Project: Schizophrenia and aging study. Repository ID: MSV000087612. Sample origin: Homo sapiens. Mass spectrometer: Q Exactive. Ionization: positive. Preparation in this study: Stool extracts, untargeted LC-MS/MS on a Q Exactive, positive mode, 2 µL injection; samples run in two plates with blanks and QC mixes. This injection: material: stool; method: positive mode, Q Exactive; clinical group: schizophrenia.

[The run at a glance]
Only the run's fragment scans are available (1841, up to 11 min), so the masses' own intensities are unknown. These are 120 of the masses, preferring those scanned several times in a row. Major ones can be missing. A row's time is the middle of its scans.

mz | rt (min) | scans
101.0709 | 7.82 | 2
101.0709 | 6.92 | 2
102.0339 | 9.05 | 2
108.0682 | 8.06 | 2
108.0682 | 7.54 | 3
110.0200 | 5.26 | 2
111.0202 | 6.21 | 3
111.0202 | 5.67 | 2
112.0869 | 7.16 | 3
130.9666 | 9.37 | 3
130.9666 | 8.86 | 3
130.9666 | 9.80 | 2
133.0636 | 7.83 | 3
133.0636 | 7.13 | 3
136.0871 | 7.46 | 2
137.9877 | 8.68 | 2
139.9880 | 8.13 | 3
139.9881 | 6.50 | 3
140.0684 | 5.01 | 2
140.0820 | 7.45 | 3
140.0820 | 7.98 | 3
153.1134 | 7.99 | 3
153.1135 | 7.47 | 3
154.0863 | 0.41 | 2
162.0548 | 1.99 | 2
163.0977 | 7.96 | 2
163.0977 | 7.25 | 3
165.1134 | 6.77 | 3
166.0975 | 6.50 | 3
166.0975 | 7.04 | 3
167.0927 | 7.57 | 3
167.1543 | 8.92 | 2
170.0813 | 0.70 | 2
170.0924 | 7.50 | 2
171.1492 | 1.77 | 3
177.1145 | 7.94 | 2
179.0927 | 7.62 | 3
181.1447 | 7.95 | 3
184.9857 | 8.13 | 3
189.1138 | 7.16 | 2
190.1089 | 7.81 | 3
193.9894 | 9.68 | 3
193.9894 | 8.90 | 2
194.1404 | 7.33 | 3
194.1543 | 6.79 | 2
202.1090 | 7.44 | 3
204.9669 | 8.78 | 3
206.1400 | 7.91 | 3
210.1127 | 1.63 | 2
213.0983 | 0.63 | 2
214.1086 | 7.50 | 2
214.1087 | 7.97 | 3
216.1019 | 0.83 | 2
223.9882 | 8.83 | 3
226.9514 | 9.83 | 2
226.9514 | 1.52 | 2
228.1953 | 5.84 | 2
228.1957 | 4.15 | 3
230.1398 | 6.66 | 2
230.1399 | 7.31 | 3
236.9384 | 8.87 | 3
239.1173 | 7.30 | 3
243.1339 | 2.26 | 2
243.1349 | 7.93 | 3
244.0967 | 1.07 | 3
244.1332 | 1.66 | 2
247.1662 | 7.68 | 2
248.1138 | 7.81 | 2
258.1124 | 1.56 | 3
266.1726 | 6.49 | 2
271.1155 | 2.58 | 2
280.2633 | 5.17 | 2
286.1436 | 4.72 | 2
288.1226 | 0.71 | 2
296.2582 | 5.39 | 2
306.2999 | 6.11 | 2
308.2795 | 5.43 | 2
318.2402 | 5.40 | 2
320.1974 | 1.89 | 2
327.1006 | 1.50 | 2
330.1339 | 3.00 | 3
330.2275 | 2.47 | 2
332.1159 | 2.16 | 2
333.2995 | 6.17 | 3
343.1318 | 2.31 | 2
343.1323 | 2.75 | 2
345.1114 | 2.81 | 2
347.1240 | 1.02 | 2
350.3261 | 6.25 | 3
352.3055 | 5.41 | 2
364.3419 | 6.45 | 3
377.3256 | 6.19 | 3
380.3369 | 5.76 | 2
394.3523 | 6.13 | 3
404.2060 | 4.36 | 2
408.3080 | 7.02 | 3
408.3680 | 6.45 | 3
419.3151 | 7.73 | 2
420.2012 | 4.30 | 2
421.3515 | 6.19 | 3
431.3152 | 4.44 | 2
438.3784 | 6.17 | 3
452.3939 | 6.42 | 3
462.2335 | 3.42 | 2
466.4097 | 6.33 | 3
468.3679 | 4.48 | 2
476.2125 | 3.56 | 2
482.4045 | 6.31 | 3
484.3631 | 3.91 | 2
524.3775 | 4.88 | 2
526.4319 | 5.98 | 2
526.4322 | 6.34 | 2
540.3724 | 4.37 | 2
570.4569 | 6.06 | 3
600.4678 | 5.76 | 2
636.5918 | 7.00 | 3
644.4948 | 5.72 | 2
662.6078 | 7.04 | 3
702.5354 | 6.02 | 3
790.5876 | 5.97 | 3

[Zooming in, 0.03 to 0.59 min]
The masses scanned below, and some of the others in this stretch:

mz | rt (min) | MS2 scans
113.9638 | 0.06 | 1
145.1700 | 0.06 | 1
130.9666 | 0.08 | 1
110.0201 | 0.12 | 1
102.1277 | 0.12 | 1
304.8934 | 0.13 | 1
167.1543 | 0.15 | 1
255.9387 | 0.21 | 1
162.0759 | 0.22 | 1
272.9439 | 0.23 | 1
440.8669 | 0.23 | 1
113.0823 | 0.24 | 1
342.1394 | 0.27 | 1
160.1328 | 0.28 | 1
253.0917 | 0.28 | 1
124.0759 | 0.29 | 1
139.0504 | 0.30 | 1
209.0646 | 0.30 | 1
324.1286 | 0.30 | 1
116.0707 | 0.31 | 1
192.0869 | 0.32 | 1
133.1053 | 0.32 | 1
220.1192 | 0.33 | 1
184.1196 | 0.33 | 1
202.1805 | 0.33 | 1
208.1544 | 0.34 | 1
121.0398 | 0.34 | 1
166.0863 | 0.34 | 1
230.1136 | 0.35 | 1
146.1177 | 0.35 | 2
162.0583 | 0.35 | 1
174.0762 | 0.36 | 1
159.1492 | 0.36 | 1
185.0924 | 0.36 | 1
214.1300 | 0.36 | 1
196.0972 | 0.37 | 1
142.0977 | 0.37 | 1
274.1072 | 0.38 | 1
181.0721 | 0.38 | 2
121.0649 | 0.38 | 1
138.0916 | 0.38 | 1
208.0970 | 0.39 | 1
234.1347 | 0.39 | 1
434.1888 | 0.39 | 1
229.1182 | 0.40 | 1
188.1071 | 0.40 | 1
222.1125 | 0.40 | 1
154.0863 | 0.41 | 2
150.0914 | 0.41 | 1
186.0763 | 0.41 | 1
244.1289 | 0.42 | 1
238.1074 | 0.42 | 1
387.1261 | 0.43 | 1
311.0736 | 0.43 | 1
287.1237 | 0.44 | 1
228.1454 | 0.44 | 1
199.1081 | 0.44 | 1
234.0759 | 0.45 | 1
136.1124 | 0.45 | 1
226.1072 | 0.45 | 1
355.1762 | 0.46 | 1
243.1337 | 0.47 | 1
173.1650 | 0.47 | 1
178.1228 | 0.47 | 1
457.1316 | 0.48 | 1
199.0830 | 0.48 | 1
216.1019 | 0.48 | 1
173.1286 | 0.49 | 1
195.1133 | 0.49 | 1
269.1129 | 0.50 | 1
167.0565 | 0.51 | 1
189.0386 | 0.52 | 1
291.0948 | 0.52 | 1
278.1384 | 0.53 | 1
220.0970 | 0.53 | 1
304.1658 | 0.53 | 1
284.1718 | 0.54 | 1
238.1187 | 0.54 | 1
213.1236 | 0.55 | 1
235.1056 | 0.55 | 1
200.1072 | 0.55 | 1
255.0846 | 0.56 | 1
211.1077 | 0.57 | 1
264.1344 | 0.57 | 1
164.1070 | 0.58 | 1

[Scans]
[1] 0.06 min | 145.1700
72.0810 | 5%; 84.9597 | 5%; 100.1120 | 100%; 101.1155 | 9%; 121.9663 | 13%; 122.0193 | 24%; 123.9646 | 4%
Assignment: C8H21N2+; most likely C8H20N2 as [M+H]+. No structure assigned.
Candidates for C8H20N2 [M+H]+, with the chance of each: N,N'-diethylbutane-1,4-diamine, CCNCCCCNCC, p=0.17 | none of these, p=0.83
Assigned peaks: 72.0810 = C4H10N+ loss of C4H11N | 100.1120 = C6H14N+ loss of C2H7N

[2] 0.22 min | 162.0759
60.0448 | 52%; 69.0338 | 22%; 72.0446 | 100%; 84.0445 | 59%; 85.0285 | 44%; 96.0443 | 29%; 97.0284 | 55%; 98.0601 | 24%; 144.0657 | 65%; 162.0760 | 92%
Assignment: Composition C6H12NO4+; not identified further.
Assigned peaks: 60.0448 = C2H6NO+ loss of C4H6O3 | 69.0338 = C4H5O+ loss of C2H7NO3 | 72.0446 = C3H6NO+ loss of C3H6O3 | 84.0445 = C4H6NO+ loss of C2H6O3 | 85.0285 = C4H5O2+ loss of C2H7NO2 | 96.0443 = C5H6NO+ | 97.0284 = C5H5O2+ | 98.0601 = C5H8NO+ loss of CH2O2 + H2O | 144.0657 = C6H10NO3+ loss of H2O | 162.0760 = precursor

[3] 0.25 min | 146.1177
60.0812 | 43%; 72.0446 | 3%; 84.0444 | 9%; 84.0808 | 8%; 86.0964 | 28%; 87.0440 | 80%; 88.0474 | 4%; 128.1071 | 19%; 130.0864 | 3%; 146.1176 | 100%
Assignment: Composition C7H16NO2+; not identified further.
Assigned peaks: 60.0812 = C3H10N+ loss of C4H6O2 | 72.0446 = C3H6NO+ loss of C4H10O | 84.0444 = C4H6NO+ | 84.0808 = C5H10N+ loss of C2H6O2 | 86.0964 = C5H12N+ loss of C2H4O2 | 87.0440 = C4H7O2+ loss of C3H9N | 128.1071 = C7H14NO+ loss of H2O | 130.0864 = C6H12NO2+ loss of CH4 | 146.1176 = precursor

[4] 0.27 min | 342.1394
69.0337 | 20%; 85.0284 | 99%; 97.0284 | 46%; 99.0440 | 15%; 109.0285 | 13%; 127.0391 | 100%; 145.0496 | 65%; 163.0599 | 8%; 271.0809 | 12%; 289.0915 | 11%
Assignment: C12H24NO10+; most likely C12H20O10 as [M+NH4]+. No structure assigned.
Candidates for C12H20O10 [M+NH4]+, with the chance of each: bis-fructose 2',1:2,1'-dianhydride, OCC1OC2(COC3(CO2)OC(CO)C(O)C3O)C(O)C1O, p=0.11 | OCC1OC(O)C(O)C(O)C1OC1OC2COC(C2O)C1O, p=0.10 | OCC1OC2OCC3(OCC(O)C(O)C3O)OC2C(O)C1O, p=0.10 | OCC1OC2OC3C(OC(CO)C(O)C3O)OC2C(O)C1O, p=0.10 | OCC1OC2OCC3(OC(CO)C(O)C3O)OC2C(O)C1O, p=0.09 | none of these, p=0.50
Assigned peaks: 69.0337 = C4H5O+ | 85.0284 = C4H5O2+ | 97.0284 = C5H5O2+ | 99.0440 = C5H7O2+ | 109.0285 = C6H5O2+ | 127.0391 = C6H7O3+ | 145.0496 = C6H9O4+ loss of C6H15NO6 | 163.0599 = C6H11O5+ loss of C6H13NO5 | 271.0809 = C12H15O7+ | 289.0915 = C12H17O8+ loss of 2 H2O + NH3

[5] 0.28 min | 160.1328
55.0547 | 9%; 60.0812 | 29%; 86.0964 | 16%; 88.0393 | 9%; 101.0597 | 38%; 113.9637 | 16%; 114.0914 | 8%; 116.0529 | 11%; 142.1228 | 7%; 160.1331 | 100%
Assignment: Composition C8H18NO2+; not identified further.
Assigned peaks: 55.0547 = C4H7+ loss of C4H11NO2 | 60.0812 = C3H10N+ loss of C5H8O2 | 86.0964 = C5H12N+ loss of C3H6O2 | 88.0393 = C3H6NO2+ loss of C5H12 | 101.0597 = C5H9O2+ loss of C3H9N | 114.0914 = C6H12NO+ loss of C2H6O | 142.1228 = C8H16NO+ loss of H2O | 160.1331 = precursor

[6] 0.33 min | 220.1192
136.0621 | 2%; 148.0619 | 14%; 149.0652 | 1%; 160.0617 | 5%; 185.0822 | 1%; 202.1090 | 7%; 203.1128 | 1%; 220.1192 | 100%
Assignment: [M+H]+ of C10H13N5O, probably Zeatin, CC(=CCNc1nc[nH]c2ncnc1-2)CO.
Candidates for C10H13N5O [M+H]+, with the chance of each: Zeatin, CC(=CCNc1nc[nH]c2ncnc1-2)CO, p=0.90 | none of these, p=0.10
Assigned peaks: 136.0621 = C5H6N5+ protonated adenine | 148.0619 = C6H6N5+ from *CNc1nc[nH]c2ncnc1-2 | 160.0617 = C7H6N5+ loss of C3H8O | 185.0822 = C10H9N4+ loss of H2O + NH3 | 202.1090 = C10H12N5+ loss of H2O | 220.1192 = precursor

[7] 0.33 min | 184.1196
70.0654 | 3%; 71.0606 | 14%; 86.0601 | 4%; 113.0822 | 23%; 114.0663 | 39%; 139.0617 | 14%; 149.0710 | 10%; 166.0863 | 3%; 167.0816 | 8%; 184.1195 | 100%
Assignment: C7H14N5O+; most likely C7H13N5O as [M+H]+. No structure assigned.
Assigned peaks: 70.0654 = C4H8N+ loss of C3H6N4O | 71.0606 = C3H7N2+ loss of C4H7N3O | 86.0601 = C4H8NO+ loss of C3H6N4 | 113.0822 = C4H9N4+ loss of C3H5NO | 114.0663 = C4H8N3O+ loss of C3H6N2 | 139.0617 = C5H7N4O+ loss of C2H7N | 184.1195 = precursor

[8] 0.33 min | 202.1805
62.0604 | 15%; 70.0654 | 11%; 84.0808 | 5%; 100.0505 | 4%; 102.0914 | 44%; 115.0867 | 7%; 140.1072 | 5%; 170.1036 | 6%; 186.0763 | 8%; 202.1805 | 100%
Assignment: Composition C11H24NO2+; not identified further.
Candidates for C11H23NO2 [M+H]+, with the chance of each: 4-Hydroxy-1-(2-hydroxyethyl)-2,2,6,6-tetramethylpiperidine, CC1(C)CC(O)CC(C)(C)N1CCO, p=0.10 | none of these, p=0.90
Assigned peaks: 62.0604 = C2H8NO+ loss of C9H16O | 70.0654 = C4H8N+ loss of C7H16O2 | 84.0808 = C5H10N+ loss of C6H14O2 | 102.0914 = C5H12NO+ loss of C6H12O | 140.1072 = C8H14NO+ | 202.1805 = precursor

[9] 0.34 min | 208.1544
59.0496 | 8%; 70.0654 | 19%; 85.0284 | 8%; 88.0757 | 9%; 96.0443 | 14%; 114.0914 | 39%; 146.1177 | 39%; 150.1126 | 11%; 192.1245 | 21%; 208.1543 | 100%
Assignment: Composition C9H22NO4+; not identified further. This scan alone may not settle the call.
Assigned peaks: 59.0496 = C3H7O+ loss of C6H15NO3 | 70.0654 = C4H8N+ | 85.0284 = C4H5O2+ | 88.0757 = C4H10NO+ loss of C5H12O3 | 96.0443 = C5H6NO+ | 114.0914 = C6H12NO+ | 146.1177 = C7H16NO2+ loss of C2H6O2 | 150.1126 = C6H16NO3+ loss of C3H6O | 208.1543 = precursor

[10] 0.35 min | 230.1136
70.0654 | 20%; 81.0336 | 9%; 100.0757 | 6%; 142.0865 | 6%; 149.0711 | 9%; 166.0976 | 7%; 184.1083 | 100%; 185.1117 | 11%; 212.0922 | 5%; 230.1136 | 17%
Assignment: C9H16N3O4+; most likely C9H15N3O4 as [M+H]+. No structure assigned.
Assigned peaks: 70.0654 = C4H8N+ loss of C5H8N2O4 | 81.0336 = C5H5O+ loss of C4H11N3O3 | 100.0757 = C5H10NO+ loss of C4H6N2O3 | 142.0865 = C7H12NO2+ loss of C2H4N2O2 | 149.0711 = C8H9N2O+ | 166.0976 = C8H12N3O+ loss of CH2O2 + H2O | 184.1083 = C8H14N3O2+ loss of CH2O2 | 230.1136 = precursor

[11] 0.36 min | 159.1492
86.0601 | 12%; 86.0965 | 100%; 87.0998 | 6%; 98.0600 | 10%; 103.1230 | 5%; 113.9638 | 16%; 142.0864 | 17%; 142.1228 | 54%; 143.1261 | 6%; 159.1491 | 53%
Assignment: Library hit: C3:0 Cadaverine; C8H18N2O; [M+H]+; C(CCCCN)NC(=O)CC.
Assigned peaks: 86.0601 = C4H8NO+ from *CNC(=O)CC | 86.0965 = C5H12N+ from *CCCCCN | 103.1230 = C5H15N2+ from *NCCCCCN | 142.1228 = C8H16NO+ loss of NH3 | 159.1491 = precursor

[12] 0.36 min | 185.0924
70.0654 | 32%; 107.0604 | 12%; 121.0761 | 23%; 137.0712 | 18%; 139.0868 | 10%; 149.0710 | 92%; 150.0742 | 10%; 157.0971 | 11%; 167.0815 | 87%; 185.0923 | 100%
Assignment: C8H13N2O3+; most likely C8H12N2O3 as [M+H]+. No structure assigned.
Candidates for C8H12N2O3 [M+H]+, with the chance of each: 4-pyrazin-2-ylbutane-1,2,3-triol, OCC(O)C(O)Cc1cnccn1, p=0.18 | 3-[3-(hydroxymethyl)pyrazin-2-yl]propane-1,2-diol, OCc1nccnc1CC(O)CO, p=0.18 | none of these, p=0.64
Assigned peaks: 70.0654 = C4H8N+ loss of C4H5NO3 | 107.0604 = C6H7N2+ loss of C2H6O3 | 121.0761 = C7H9N2+ loss of CH2O2 + H2O | 137.0712 = C7H9N2O+ loss of CH4O2 | 139.0868 = C7H11N2O+ loss of CH2O2 | 149.0710 = C8H9N2O+ loss of 2 H2O | 157.0971 = C7H13N2O2+ loss of CO | 167.0815 = C8H11N2O2+ loss of H2O | 185.0923 = precursor

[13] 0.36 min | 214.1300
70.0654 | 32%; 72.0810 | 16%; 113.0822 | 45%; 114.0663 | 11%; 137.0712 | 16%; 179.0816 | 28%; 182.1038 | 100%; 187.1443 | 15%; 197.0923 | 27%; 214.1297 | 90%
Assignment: C8H16N5O2+; most likely C8H15N5O2 as [M+H]+. No structure assigned.
Assigned peaks: 70.0654 = C4H8N+ loss of C4H8N4O2 | 72.0810 = C4H10N+ loss of C4H6N4O2 | 113.0822 = C4H9N4+ loss of C4H7NO2 | 114.0663 = C4H8N3O+ loss of C4H8N2O | 137.0712 = C7H9N2O+ loss of CH7N3O | 182.1038 = C7H12N5O+ loss of CH4O | 214.1297 = precursor

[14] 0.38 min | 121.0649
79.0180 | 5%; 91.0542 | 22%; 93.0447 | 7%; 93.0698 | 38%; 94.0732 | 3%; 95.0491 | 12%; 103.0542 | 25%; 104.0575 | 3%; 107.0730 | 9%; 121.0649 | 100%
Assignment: Composition C8H9O+; not identified further.
Assigned peaks: 79.0180 = C5H3O+ loss of C3H6 | 91.0542 = C7H7+ loss of CH2O | 93.0698 = C7H9+ loss of CO | 95.0491 = C6H7O+ loss of C2H2 | 103.0542 = C8H7+ loss of H2O | 121.0649 = precursor

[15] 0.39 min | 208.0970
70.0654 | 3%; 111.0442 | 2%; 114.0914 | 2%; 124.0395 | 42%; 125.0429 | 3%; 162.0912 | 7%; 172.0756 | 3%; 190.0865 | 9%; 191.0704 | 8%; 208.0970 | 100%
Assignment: Composition C11H14NO3+; not identified further.
Assigned peaks: 70.0654 = C4H8N+ loss of C7H6O3 | 111.0442 = C6H7O2+ loss of C5H7NO | 124.0395 = C6H6NO2+ loss of C5H8O | 162.0912 = C10H12NO+ loss of CH2O2 | 172.0756 = C11H10NO+ loss of 2 H2O | 190.0865 = C11H12NO2+ loss of H2O | 191.0704 = C11H11O3+ loss of NH3 | 208.0970 = precursor

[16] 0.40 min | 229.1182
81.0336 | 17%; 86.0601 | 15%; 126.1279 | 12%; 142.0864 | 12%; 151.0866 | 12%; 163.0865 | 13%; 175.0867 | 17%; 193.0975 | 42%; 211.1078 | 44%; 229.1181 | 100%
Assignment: Composition C10H17N2O4+; not identified further.
Assigned peaks: 81.0336 = C5H5O+ loss of C5H12N2O3 | 86.0601 = C4H8NO+ loss of C6H9NO3 | 126.1279 = C8H16N+ loss of C2HNO4 | 142.0864 = C7H12NO2+ loss of C3H5NO2 | 151.0866 = C8H11N2O+ loss of C2H6O3 | 163.0865 = C9H11N2O+ | 175.0867 = C10H11N2O+ loss of 3 H2O | 193.0975 = C10H13N2O2+ loss of 2 H2O | 211.1078 = C10H15N2O3+ loss of H2O | 229.1181 = precursor

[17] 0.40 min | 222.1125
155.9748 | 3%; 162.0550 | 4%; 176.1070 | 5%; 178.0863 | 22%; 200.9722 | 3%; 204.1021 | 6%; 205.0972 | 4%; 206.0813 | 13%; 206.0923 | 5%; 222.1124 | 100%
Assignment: Composition C12H16NO3+; not identified further.
Assigned peaks: 162.0550 = C9H8NO2+ loss of C3H8O | 176.1070 = C11H14NO+ loss of CH2O2 | 178.0863 = C10H12NO2+ loss of C2H4O | 204.1021 = C12H14NO2+ loss of H2O | 206.0813 = C11H12NO3+ loss of CH4 | 222.1124 = precursor

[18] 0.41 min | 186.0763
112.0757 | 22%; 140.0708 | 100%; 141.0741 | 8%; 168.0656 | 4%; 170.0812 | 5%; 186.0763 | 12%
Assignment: Composition C8H12NO4+; not identified further.
Candidates for C8H11NO4 [M+H]+, with the chance of each: 1-(2-oxopropanoyl)pyrrolidine-2-carboxylic acid, CC(=O)C(=O)N1CCCC1C(=O)O, p=0.23 | none of these, p=0.77
Assigned peaks: 112.0757 = C6H10NO+ loss of C2H2O3 | 140.0708 = C7H10NO2+ loss of CH2O2 | 186.0763 = precursor

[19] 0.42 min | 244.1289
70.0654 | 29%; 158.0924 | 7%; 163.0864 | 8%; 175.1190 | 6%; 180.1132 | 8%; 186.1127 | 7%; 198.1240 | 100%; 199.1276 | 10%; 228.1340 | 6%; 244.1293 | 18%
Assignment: Composition C10H18N3O4+; not identified further.
Assigned peaks: 70.0654 = C4H8N+ loss of C6H10N2O4 | 158.0924 = C6H12N3O2+ loss of C4H6O2 | 163.0864 = C9H11N2O+ | 180.1132 = C9H14N3O+ loss of CH2O2 + H2O | 186.1127 = C9H16NO3+ loss of CH2N2O | 198.1240 = C9H16N3O2+ loss of CH2O2 | 244.1293 = precursor

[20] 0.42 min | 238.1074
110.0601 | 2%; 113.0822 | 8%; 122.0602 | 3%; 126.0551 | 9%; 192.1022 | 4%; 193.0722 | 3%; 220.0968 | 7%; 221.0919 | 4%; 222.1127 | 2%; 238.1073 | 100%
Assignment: Composition C12H16NO4+; not identified further.
Candidates for C12H15NO4 [M+H]+, with the chance of each: CCCN1CC23C=CC(O2)C(C(=O)O)C3C1=O, p=0.07 | CC(C)N1CC23C=CC(O2)C(C(=O)O)C3C1=O, p=0.06 | Fruit rot toxin A, CCC(C)C(=O)C1OC12C(=O)C=C(C)N=C2O, p=0.05 | none of these, p=0.82
Assigned peaks: 110.0601 = C6H8NO+ loss of C6H8O3 | 122.0602 = C7H8NO+ loss of C5H8O3 | 126.0551 = C6H8NO2+ loss of C6H8O2 | 192.1022 = C11H14NO2+ loss of CH2O2 | 220.0968 = C12H14NO3+ loss of H2O | 238.1073 = precursor

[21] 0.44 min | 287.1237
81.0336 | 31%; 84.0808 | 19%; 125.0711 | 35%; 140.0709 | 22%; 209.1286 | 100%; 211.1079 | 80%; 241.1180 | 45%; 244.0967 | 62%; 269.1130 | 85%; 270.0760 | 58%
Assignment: Best ion formula, uncertain: C12H19N2O6+.
Assigned peaks: 81.0336 = C5H5O+ | 84.0808 = C5H10N+ | 125.0711 = C6H9N2O+ loss of C6H10O5 | 140.0709 = C7H10NO2+ loss of C5H9NO4 | 209.1286 = C11H17N2O2+ loss of CH2O4 | 211.1079 = C10H15N2O3+ loss of C2H4O3 | 241.1180 = C11H17N2O4+ loss of CH2O2 | 269.1130 = C12H17N2O5+ loss of H2O

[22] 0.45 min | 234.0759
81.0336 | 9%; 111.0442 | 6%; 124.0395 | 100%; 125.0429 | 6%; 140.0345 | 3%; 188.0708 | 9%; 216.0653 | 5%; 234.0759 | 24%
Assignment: C12H12NO4+; most likely C12H11NO4 as [M+H]+. No structure assigned.
Assigned peaks: 81.0336 = C5H5O+ loss of C7H7NO3 | 111.0442 = C6H7O2+ loss of C6H5NO2 | 124.0395 = C6H6NO2+ loss of C6H6O2 | 188.0708 = C11H10NO2+ loss of CH2O2 | 216.0653 = C12H10NO3+ loss of H2O | 234.0759 = precursor

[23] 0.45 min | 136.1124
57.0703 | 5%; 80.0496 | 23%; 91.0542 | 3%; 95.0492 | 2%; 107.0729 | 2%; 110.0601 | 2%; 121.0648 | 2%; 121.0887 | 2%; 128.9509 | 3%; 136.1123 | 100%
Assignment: Composition C9H14N+; not identified further.
Assigned peaks: 57.0703 = C4H9+ loss of C5H5N | 80.0496 = C5H6N+ loss of C4H8 | 91.0542 = C7H7+ loss of C2H7N | 136.1123 = precursor

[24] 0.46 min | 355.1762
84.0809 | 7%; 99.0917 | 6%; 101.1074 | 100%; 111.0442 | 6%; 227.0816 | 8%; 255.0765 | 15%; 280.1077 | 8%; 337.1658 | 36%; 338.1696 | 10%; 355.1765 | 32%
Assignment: C19H23N4O3+; most likely C19H22N4O3 as [M+H]+. No structure assigned.
Assigned peaks: 84.0809 = C5H10N+ | 99.0917 = C5H11N2+ | 101.1074 = C5H13N2+ | 111.0442 = C6H7O2+ | 227.0816 = C13H11N2O2+ loss of C6H12N2O | 255.0765 = C14H11N2O3+ loss of C5H12N2 | 280.1077 = C16H14N3O2+ loss of C3H9NO | 337.1658 = C19H21N4O2+ loss of H2O | 355.1765 = precursor

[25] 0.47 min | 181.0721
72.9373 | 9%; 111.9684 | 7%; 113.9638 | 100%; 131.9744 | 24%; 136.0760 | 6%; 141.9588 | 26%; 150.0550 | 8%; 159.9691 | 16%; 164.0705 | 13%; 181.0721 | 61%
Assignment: Composition C7H9N4O2+; not identified further. Some main peaks are unassigned, so the spectrum may be mixed.

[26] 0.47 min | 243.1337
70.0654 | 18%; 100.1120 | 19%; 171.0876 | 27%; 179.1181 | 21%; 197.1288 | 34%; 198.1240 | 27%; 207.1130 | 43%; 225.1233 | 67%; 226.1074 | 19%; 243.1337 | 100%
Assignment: C11H19N2O4+; most likely C11H18N2O4 as [M+H]+. No structure assigned.
Assigned peaks: 70.0654 = C4H8N+ loss of C7H11NO4 | 100.1120 = C6H14N+ loss of C5H5NO4 | 179.1181 = C10H15N2O+ loss of CH2O2 + H2O | 197.1288 = C10H17N2O2+ loss of CH2O2 | 207.1130 = C11H15N2O2+ loss of 2 H2O | 225.1233 = C11H17N2O3+ loss of H2O | 226.1074 = C11H16NO4+ loss of NH3 | 243.1337 = precursor

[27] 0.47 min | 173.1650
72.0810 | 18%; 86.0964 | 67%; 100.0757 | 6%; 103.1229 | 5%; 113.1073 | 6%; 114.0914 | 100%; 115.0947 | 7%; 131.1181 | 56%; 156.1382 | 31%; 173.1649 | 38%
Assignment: C9H21N2O+; most likely C9H20N2O as [M+H]+. No structure assigned.
Candidates for C9H20N2O [M+H]+, with the chance of each: N-(5-aminopentyl)butanamide, CCCC(=O)NCCCCCN (in silico), p=0.10 | N-(5-aminopentyl)-2-methylpropanamide, CC(C)C(=O)NCCCCCN, p=0.09 | none of these, p=0.81
Assigned peaks: 72.0810 = C4H10N+ loss of C5H11NO | 86.0964 = C5H12N+ loss of C4H9NO | 100.0757 = C5H10NO+ loss of C4H11N | 103.1229 = C5H15N2+ loss of C4H6O | 113.1073 = C6H13N2+ loss of C3H8O | 114.0914 = C6H12NO+ loss of C3H9N | 131.1181 = C6H15N2O+ loss of C3H6 | 156.1382 = C9H18NO+ loss of NH3 | 173.1649 = precursor

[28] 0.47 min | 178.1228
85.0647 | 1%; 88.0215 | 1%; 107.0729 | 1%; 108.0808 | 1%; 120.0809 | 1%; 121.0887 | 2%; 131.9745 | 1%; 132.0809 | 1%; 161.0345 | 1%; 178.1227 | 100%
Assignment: Composition C11H16NO+; not identified further.
Assigned peaks: 85.0647 = C5H9O+ loss of C6H7N | 107.0729 = C7H9N+• | 108.0808 = C7H10N+ loss of C4H6O | 120.0809 = C8H10N+ loss of C3H6O | 121.0887 = C8H11N+• | 132.0809 = C9H10N+ loss of C2H6O | 178.1227 = precursor

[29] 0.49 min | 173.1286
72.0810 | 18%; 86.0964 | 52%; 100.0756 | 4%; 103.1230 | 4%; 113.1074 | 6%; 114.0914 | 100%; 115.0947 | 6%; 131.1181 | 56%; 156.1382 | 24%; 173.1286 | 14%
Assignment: Putatively N-(4-acetamidobutyl)acetamide (C8H16N2O2, [M+H]+): CC(=O)NCCCCNC(C)=O.
Assigned peaks: 72.0810 = C4H10N+ loss of C4H7NO2 | 86.0964 = C5H12N+ loss of C3H5NO2 | 100.0756 = C5H10NO+ from *CCCNC(C)=O | 103.1230 = C5H15N2+ loss of C3H2O2 | 113.1074 = C6H13N2+ loss of C2H4O2 | 114.0914 = C6H12NO+ from *CCCCNC(C)=O | 131.1181 = C6H15N2O+ loss of C2H2O | 173.1286 = precursor

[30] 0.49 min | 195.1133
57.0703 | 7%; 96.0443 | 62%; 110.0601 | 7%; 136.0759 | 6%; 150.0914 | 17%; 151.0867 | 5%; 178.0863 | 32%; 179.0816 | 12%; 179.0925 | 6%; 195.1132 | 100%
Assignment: Composition C10H15N2O2+; not identified further.
Assigned peaks: 57.0703 = C4H9+ loss of C6H6N2O2 | 96.0443 = C5H6NO+ loss of C5H9NO | 110.0601 = C6H8NO+ loss of C4H7NO | 136.0759 = C8H10NO+ loss of C2H5NO | 150.0914 = C9H12NO+ loss of CH3NO | 151.0867 = C8H11N2O+ loss of C2H4O | 178.0863 = C10H12NO2+ loss of NH3 | 179.0816 = C9H11N2O2+ loss of CH4 | 195.1132 = precursor

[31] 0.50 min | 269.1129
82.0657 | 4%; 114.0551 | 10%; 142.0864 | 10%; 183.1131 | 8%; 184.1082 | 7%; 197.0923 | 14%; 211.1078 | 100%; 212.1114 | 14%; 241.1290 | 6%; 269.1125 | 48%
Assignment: Composition C12H17N2O5+; not identified further.
Assigned peaks: 82.0657 = C5H8N+ loss of C7H9NO5 | 114.0551 = C5H8NO2+ loss of C7H9NO3 | 142.0864 = C7H12NO2+ loss of C5H5NO3 | 183.1131 = C9H15N2O2+ loss of C3H2O3 | 197.0923 = C9H13N2O3+ loss of C3H4O2 | 211.1078 = C10H15N2O3+ loss of C2H2O2 | 269.1125 = precursor

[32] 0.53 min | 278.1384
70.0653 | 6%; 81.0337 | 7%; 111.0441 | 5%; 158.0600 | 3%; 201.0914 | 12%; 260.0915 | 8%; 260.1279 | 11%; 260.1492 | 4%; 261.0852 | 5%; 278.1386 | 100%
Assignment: Composition C15H20NO4+; not identified further.
Assigned peaks: 70.0653 = C4H8N+ | 81.0337 = C5H5O+ loss of C10H15NO3 | 111.0441 = C6H7O2+ loss of C9H13NO2 | 158.0600 = C10H8NO+ loss of C5H12O3 | 201.0914 = C13H13O2+ loss of C2H7NO2 | 260.1279 = C15H18NO3+ loss of H2O | 278.1386 = precursor

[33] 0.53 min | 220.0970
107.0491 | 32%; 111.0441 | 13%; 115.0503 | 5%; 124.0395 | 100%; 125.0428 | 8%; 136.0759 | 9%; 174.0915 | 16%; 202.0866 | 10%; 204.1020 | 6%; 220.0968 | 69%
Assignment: Composition C12H14NO3+; not identified further.
Assigned peaks: 107.0491 = C7H7O+ loss of C5H7NO2 | 111.0441 = C6H7O2+ loss of C6H7NO | 124.0395 = C6H6NO2+ loss of C6H8O | 136.0759 = C8H10NO+ loss of C4H4O2 | 174.0915 = C11H12NO+ loss of CH2O2 | 202.0866 = C12H12NO2+ loss of H2O | 220.0968 = precursor

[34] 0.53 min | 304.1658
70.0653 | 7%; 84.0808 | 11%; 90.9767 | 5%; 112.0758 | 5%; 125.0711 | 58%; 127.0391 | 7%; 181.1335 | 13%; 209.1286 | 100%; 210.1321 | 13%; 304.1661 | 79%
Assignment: Best ion formula, uncertain: C16H22N3O3+.
Assigned peaks: 70.0653 = C4H8N+ | 84.0808 = C5H10N+ | 112.0758 = C6H10NO+ loss of C10H12N2O2 | 125.0711 = C6H9N2O+ loss of C10H13NO2 | 127.0391 = C6H7O3+ loss of C10H15N3 | 181.1335 = C10H17N2O+ loss of C6H5NO2 | 209.1286 = C11H17N2O2+ loss of C5H5NO | 304.1661 = precursor

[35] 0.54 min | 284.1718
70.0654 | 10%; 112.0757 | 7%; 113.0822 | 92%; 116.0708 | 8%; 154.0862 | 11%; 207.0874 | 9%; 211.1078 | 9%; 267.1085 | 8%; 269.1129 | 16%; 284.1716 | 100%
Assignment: Candidate ion formulas, none certain: C12H22N5O3+, score 0.66. The first would be C12H21N5O3 as [M+H]+. Assuming C12H22N5O3+: peaks explained: 211.1078 C10H15N2O3+, 207.0874 C9H11N4O2+, 154.0862 C8H12NO2+, 116.0708 C5H10NO2+, 113.0822 C4H9N4+, 112.0757 C6H10NO+, 70.0654 C4H8N+.

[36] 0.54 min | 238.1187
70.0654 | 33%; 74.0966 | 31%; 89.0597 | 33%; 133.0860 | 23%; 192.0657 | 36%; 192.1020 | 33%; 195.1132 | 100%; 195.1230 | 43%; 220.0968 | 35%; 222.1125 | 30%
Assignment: Best ion formula, uncertain: C11H16N3O3+.
Assigned peaks: 70.0654 = C4H8N+ loss of C7H8N2O3 | 74.0966 = C4H12N+ loss of C7H4N2O3 | 192.0657 = C10H10NO3+ loss of CH6N2 | 195.1132 = C10H15N2O2+ loss of HNCO

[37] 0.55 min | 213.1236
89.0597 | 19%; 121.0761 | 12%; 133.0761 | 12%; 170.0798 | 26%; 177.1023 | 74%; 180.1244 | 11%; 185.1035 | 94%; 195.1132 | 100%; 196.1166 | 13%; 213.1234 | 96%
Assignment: C10H17N2O3+; most likely C10H16N2O3 as [M+H]+. No structure assigned.
Candidates for C10H16N2O3 [M+H]+, with the chance of each: OCCc1cnc(CCO)c(CCO)n1 (in silico), p=0.16 | none of these, p=0.84
Assigned peaks: 89.0597 = C4H9O2+ loss of C6H8N2O | 121.0761 = C7H9N2+ loss of C3H8O3 | 133.0761 = C8H9N2+ | 177.1023 = C10H13N2O+ loss of 2 H2O | 195.1132 = C10H15N2O2+ loss of H2O | 213.1234 = precursor

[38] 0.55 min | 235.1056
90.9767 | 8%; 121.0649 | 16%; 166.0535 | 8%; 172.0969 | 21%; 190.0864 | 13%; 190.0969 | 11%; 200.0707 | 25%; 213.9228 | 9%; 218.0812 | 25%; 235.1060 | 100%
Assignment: Elutes with scan 37, and together they fit one molecule, C10H16N2O3, as [M+H]+ there and [M+Na]+ here. The ion is then C10H16N2NaO3+.

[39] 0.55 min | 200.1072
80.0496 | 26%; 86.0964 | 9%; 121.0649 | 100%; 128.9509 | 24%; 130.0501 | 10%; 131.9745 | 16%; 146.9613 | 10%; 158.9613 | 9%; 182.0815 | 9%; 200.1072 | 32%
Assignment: Best ion formula, uncertain: C13H14NO+. The call may need more than this one scan.
Candidates, with the chance of each: 4-(2-pyridin-1-ium-1-ylethyl)phenolate, [O-]c1ccc(CC[n+]2ccccc2)cc1 as [M]+, p=0.35 | 2-(2-pyridin-1-ium-1-ylethyl)phenol, Oc1ccccc1CC[n+]1ccccc1 as [M]+, p=0.05 | none of these, p=0.60
Assigned peaks: 80.0496 = C5H6N+ loss of C8H8O | 121.0649 = C8H9O+ loss of C5H5N | 200.1072 = precursor

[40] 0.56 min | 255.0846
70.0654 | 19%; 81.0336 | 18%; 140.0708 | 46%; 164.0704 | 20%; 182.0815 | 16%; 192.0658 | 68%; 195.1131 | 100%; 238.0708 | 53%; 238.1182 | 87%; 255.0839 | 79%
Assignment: Small ions: 81.0336 C5H5O+, 70.0654 C4H8N+.

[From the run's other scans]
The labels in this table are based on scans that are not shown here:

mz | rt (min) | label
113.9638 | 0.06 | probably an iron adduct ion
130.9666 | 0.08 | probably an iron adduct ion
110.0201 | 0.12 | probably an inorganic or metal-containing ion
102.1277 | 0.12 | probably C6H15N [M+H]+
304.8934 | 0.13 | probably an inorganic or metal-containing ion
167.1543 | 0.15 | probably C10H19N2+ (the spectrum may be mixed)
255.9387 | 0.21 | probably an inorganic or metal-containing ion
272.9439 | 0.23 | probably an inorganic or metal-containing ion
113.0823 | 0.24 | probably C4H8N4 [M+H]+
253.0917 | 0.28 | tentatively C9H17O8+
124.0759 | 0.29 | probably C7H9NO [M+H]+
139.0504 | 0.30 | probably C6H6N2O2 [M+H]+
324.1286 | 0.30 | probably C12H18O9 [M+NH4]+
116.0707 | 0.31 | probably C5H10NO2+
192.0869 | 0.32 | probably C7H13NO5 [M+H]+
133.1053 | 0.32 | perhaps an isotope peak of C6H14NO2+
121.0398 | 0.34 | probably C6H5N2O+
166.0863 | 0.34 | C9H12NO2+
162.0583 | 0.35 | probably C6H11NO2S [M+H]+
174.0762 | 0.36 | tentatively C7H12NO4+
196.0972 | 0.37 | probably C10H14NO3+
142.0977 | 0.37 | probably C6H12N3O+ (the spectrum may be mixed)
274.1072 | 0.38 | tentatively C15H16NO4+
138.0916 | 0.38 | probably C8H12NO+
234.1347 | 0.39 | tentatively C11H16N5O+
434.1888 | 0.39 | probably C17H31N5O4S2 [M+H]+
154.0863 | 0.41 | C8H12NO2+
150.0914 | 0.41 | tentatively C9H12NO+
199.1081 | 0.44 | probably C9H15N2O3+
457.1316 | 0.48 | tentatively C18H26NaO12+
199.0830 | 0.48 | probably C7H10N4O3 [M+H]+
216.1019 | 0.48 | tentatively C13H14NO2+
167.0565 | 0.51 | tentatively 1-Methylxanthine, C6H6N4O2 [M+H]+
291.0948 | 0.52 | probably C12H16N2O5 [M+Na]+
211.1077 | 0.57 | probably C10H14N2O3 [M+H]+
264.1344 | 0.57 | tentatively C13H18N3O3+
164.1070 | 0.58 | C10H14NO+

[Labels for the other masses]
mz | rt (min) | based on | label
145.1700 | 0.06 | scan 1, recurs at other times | probably C8H20N2 [M+H]+ (perhaps background, or a peak's tail)
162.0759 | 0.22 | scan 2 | C6H12NO4+
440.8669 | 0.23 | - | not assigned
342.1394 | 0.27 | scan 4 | probably C12H20O10 [M+NH4]+
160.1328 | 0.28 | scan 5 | C8H18NO2+
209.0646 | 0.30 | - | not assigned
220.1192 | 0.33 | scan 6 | likely Zeatin, C10H13N5O [M+H]+
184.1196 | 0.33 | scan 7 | probably C7H13N5O [M+H]+
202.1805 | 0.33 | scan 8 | C11H24NO2+
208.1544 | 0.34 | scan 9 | probably C9H22NO4+
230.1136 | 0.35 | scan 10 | probably C9H15N3O4 [M+H]+
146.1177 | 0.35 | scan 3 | C7H16NO2+
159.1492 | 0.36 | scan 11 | putatively C3:0 Cadaverine, C8H18N2O [M+H]+
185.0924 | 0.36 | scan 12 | probably C8H12N2O3 [M+H]+
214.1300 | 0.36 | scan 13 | probably C8H15N5O2 [M+H]+
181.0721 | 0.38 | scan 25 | probably C7H9N4O2+ (the spectrum may be mixed)
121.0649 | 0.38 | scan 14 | C8H9O+
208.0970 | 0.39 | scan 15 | C11H14NO3+
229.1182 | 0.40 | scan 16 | C10H17N2O4+
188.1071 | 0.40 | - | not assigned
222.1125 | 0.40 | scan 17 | C12H16NO3+
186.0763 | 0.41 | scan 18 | C8H12NO4+
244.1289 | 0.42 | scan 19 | C10H18N3O4+
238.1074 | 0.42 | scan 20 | C12H16NO4+
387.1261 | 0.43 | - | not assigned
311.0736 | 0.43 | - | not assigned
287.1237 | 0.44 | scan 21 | tentatively C12H19N2O6+
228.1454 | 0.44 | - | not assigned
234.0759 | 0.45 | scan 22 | probably C12H11NO4 [M+H]+
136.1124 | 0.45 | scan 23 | C9H14N+
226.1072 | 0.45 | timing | probably [M+H-NH3]+ of the molecule that gives 243.1337 (C11H18N2O4)
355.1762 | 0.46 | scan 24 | probably C19H22N4O3 [M+H]+
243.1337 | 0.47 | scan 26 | probably C11H18N2O4 [M+H]+
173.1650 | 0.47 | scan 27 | probably C9H20N2O [M+H]+
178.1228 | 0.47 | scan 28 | C11H16NO+
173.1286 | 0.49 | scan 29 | putatively N-(4-acetamidobutyl)acetamide, C8H16N2O2 [M+H]+
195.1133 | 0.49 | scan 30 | C10H15N2O2+
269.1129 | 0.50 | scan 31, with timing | probably [M+H]+ of the molecule that gives 291.0948 (C12H16N2O5)
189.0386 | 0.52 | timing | probably [M+Na]+ of the molecule that gives 167.0565 (tentatively 1-Methylxanthine)
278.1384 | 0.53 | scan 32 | C15H20NO4+
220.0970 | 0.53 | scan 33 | C12H14NO3+
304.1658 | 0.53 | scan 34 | tentatively C16H22N3O3+
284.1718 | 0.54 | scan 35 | not assigned
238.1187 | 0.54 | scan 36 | tentatively C11H16N3O3+
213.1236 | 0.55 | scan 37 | probably C10H16N2O3 [M+H]+
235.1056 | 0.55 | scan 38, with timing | probably [M+Na]+ of the molecule that gives 213.1236 (C10H16N2O3)
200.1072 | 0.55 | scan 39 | tentatively C13H14NO+
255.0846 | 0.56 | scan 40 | not assigned

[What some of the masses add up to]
- At 0.47 min, 2 masses probably come from one molecule, C11H18N2O4: 243.1337 [M+H]+ and 226.1072 [M+H-NH3]+.
- At 0.51 min, 2 masses probably come from one molecule, tentatively 1-Methylxanthine (C6H6N4O2): 167.0565 [M+H]+ and 189.0386 [M+Na]+.
- At 0.52 min, 2 masses probably come from one molecule, C12H16N2O5: 291.0948 [M+Na]+ and 269.1129 [M+H]+.
- At 0.55 min, 2 masses probably come from one molecule, C10H16N2O3: 213.1236 [M+H]+ and 235.1056 [M+Na]+.